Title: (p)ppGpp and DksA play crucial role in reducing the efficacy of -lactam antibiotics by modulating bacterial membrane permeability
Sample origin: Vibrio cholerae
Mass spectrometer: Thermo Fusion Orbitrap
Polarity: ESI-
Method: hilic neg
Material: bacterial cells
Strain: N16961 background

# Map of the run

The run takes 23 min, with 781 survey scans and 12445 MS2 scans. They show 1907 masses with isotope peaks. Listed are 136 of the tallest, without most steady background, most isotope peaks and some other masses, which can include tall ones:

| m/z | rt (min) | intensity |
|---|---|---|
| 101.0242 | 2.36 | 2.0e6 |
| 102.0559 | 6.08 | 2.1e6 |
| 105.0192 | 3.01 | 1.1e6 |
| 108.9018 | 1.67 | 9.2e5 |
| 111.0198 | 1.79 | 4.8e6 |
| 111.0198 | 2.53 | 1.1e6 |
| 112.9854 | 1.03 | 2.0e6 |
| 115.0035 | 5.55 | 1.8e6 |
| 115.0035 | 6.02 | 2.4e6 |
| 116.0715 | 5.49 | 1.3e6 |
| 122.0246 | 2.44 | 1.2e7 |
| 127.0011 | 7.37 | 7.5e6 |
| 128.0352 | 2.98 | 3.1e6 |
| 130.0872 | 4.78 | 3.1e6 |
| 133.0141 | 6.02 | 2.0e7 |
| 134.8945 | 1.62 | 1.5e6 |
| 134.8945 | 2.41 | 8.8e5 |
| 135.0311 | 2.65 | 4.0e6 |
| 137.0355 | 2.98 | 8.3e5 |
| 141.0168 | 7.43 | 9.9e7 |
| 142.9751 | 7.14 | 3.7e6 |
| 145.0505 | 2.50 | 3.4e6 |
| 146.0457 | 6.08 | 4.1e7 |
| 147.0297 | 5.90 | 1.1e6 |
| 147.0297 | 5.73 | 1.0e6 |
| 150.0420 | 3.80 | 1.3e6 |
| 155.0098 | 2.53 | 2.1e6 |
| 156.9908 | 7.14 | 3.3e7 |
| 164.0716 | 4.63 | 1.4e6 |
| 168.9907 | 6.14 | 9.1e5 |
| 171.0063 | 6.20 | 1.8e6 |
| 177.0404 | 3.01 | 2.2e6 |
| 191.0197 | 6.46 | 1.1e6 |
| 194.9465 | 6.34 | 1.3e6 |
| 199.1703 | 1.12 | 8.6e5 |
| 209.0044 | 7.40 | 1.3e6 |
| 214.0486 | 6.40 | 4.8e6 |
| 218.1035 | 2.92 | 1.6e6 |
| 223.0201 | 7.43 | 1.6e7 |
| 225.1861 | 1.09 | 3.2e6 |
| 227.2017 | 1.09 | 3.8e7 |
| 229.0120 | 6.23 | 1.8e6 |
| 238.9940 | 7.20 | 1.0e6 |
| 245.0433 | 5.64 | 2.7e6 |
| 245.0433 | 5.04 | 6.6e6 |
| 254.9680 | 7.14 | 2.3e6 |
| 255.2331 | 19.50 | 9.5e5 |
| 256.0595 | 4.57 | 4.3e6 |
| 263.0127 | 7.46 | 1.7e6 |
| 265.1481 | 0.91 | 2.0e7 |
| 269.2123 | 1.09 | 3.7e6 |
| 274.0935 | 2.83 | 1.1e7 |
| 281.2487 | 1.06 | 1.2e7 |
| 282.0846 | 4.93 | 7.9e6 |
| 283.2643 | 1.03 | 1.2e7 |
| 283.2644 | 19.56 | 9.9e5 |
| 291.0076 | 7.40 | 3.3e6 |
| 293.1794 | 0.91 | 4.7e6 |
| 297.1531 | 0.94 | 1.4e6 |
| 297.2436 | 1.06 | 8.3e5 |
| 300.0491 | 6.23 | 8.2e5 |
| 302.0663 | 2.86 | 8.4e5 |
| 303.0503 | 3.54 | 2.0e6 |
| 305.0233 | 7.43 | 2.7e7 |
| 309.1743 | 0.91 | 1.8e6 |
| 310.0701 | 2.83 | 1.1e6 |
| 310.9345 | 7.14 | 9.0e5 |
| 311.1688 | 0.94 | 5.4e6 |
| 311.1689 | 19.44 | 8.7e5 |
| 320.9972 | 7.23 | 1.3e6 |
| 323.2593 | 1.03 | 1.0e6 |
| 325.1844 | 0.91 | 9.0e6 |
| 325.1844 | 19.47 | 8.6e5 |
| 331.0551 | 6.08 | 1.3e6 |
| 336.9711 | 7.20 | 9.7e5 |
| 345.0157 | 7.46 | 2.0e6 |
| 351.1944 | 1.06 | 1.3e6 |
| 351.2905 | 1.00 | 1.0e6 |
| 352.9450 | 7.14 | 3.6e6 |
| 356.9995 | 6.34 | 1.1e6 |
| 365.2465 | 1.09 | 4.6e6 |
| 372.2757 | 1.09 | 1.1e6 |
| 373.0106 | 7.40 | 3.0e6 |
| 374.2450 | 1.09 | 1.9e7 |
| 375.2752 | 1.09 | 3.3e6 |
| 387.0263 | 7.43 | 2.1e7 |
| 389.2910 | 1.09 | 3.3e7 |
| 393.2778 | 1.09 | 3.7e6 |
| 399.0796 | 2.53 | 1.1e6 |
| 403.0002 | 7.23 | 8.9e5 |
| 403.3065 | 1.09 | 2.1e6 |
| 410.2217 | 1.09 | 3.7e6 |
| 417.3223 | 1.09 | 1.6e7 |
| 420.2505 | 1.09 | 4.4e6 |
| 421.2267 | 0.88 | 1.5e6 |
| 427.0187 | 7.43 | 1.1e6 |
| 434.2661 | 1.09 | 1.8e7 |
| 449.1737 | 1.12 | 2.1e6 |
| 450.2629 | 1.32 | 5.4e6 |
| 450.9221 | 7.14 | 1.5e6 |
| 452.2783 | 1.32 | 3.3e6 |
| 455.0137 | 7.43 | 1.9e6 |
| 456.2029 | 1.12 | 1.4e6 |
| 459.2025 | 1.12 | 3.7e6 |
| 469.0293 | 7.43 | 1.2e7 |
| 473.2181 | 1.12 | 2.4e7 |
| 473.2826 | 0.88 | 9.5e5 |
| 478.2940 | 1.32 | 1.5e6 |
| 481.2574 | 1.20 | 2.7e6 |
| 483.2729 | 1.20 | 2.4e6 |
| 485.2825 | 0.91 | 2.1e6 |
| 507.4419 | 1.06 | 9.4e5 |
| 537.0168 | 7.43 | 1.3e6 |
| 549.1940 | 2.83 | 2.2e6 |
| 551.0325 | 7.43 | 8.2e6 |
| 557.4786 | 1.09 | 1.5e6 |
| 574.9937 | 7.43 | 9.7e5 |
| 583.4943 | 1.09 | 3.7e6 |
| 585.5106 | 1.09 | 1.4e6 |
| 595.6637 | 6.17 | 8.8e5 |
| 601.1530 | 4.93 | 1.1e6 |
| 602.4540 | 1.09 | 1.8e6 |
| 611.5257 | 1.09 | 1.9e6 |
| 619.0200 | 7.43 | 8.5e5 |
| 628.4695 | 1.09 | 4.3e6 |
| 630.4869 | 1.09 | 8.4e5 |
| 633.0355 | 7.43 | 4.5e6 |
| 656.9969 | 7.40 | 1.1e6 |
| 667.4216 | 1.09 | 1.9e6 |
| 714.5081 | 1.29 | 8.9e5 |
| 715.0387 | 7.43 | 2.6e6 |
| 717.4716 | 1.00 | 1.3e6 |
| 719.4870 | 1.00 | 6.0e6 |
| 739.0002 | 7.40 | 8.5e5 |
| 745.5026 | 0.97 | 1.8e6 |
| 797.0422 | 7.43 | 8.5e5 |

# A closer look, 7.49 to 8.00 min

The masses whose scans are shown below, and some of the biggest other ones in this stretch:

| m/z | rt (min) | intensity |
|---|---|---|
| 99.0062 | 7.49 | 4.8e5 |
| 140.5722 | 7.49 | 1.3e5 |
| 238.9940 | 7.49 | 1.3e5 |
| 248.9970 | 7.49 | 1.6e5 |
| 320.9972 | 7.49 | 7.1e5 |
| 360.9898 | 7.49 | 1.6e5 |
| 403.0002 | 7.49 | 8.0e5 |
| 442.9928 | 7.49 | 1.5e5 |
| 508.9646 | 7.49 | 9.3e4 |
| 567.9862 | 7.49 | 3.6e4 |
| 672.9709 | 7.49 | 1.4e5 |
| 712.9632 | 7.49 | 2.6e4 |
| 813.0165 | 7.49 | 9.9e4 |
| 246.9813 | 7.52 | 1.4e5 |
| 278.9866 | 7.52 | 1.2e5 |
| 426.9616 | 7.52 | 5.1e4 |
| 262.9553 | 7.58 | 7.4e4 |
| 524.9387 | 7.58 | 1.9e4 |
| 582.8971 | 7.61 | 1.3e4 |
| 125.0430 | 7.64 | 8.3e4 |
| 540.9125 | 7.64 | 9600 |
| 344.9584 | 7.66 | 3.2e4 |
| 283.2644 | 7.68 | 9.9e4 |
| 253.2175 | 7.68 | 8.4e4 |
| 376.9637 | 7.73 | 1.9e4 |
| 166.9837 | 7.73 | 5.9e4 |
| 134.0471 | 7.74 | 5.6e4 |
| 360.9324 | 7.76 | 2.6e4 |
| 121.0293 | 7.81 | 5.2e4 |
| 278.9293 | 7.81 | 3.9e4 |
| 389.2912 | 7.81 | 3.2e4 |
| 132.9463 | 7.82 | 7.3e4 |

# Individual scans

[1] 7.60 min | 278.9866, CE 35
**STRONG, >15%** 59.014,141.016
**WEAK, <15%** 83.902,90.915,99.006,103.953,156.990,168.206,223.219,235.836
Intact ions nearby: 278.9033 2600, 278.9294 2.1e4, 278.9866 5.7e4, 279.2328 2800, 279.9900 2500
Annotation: Probably not a sample metabolite as such: salt cluster ion, C4H10O9PNa2-.

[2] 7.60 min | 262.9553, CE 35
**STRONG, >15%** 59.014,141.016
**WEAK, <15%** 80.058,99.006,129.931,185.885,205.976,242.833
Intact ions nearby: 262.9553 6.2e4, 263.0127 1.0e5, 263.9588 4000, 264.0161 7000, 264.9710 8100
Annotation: Probably not a sample metabolite as such: salt cluster ion, C4H6O8ClNa2-. The spectrum may be mixed.

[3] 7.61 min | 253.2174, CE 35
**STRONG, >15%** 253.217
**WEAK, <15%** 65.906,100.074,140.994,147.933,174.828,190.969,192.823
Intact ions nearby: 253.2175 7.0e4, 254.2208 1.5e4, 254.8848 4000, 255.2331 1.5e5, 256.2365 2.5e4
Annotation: Tentative composition C16H29O2-.

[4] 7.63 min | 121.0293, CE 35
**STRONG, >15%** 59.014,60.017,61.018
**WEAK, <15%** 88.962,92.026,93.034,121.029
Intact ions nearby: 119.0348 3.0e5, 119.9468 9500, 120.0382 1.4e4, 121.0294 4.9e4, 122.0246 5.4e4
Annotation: C7H5O2-; most likely C7H6O2 as [M-H]-. No structure assigned.

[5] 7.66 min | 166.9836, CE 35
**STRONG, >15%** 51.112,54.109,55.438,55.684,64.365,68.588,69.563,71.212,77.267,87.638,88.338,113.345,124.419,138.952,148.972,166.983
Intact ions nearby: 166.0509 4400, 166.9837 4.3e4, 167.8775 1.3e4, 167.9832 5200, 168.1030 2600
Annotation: Likely inorganic or metal-containing ion. A better scan would help confirm this.

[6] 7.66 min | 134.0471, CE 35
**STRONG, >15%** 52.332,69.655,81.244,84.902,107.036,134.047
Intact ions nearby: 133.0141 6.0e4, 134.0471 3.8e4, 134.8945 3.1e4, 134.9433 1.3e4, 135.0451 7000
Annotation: The ion is C5H4N5-. A better scan would help confirm this.

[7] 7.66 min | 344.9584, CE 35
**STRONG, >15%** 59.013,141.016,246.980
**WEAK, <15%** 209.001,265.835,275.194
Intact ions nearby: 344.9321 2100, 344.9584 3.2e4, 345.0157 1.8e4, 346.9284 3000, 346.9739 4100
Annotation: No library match. Formula: undetermined. Neutral losses: H3PO4 to 246.980.

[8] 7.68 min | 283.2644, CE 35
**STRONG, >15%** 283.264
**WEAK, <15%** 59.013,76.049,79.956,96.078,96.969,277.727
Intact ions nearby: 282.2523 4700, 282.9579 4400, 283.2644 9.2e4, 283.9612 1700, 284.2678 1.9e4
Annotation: The ion is C18H35O2-.

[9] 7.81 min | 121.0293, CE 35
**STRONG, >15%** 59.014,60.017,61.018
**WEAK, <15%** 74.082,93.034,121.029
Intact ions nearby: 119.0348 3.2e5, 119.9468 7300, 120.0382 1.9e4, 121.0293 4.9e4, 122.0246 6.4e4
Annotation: C7H5O2-; most likely C7H6O2 as [M-H]-. No structure assigned.

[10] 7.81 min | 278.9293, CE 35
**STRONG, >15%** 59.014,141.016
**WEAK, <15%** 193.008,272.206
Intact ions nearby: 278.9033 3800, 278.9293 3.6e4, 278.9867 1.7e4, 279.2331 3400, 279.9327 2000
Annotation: Probably not a sample metabolite as such: salt cluster ion, C4H6O8ClNaK-. A better scan would help confirm this.

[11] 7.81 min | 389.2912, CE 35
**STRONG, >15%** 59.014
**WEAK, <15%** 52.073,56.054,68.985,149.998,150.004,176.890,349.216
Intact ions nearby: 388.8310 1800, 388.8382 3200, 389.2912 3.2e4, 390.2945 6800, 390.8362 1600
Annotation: Tentative composition C21H41O6-.
Annotated peaks: 59.014 = C2H3O2-

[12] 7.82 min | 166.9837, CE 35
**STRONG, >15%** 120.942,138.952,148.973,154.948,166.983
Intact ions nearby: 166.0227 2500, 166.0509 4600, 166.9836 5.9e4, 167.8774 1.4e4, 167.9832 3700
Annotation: Likely inorganic or metal-containing ion.

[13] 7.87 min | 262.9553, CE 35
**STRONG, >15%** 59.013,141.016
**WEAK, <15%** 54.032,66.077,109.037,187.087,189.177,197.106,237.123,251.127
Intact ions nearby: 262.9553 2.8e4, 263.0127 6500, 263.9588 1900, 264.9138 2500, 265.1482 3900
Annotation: Probably not a sample metabolite as such: salt cluster ion, C4H4O6ClF3Na-. A better scan would help confirm this.

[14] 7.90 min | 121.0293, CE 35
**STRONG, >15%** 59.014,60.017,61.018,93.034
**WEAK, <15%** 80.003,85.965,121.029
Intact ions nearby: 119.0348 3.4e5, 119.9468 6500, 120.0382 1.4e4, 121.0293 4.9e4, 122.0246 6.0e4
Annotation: C7H5O2-; most likely C7H6O2 as [M-H]-. No structure assigned.

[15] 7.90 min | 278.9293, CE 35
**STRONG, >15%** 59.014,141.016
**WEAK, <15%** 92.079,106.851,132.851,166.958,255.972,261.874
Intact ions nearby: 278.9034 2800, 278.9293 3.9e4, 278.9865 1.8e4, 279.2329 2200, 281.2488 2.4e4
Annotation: Probably not a sample metabolite as such: salt cluster ion, C4H6O8ClNaK-. A better scan would help confirm this.

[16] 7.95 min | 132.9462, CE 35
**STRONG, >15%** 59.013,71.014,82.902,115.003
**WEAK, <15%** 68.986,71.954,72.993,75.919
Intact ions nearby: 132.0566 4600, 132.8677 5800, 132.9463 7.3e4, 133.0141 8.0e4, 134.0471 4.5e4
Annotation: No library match. Formula: undetermined. The spectrum may be mixed.

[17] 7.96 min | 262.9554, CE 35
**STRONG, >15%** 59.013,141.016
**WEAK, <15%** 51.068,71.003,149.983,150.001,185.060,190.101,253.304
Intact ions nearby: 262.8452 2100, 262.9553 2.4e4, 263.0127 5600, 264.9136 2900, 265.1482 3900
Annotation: Probably not a sample metabolite as such: salt cluster ion, C4H6O8ClNa2-.

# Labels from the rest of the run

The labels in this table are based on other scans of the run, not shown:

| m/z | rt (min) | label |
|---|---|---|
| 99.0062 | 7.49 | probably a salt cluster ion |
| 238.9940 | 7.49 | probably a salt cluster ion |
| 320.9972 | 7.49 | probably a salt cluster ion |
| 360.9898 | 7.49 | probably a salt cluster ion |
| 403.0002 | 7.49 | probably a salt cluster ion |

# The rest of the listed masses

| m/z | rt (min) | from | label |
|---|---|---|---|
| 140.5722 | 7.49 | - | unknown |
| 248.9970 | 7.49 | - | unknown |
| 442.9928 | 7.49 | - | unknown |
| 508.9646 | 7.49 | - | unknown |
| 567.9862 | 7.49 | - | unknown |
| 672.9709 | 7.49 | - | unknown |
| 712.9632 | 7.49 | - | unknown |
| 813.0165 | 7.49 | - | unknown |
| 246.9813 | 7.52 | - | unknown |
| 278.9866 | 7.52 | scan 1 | probably a salt cluster ion |
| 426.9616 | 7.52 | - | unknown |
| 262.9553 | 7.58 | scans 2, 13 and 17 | probably a salt cluster ion |
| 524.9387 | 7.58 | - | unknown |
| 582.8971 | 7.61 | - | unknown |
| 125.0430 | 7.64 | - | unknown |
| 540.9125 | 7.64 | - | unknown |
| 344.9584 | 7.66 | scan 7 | unknown |
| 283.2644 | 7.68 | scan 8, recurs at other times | probably C18H35O2- (perhaps background, or a peak's tail) |
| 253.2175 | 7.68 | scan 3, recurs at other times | tentatively C16H29O2- (perhaps background, or a peak's tail) |
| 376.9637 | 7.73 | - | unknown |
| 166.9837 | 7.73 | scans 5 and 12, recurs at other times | probably an inorganic or metal-containing ion (perhaps background, or a peak's tail) |
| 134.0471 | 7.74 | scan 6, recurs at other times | probably C5H4N5- (perhaps background, or a peak's tail) |
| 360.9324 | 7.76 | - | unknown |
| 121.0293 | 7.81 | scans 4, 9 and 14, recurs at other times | probably C7H6O2 [M-H]- (perhaps background, or a peak's tail) |
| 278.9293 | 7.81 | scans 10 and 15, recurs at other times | probably a salt cluster ion (perhaps background, or a peak's tail) |
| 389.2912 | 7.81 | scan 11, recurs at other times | tentatively C21H41O6- (perhaps background, or a peak's tail) |
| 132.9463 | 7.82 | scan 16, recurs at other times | unknown (perhaps background, or a peak's tail) |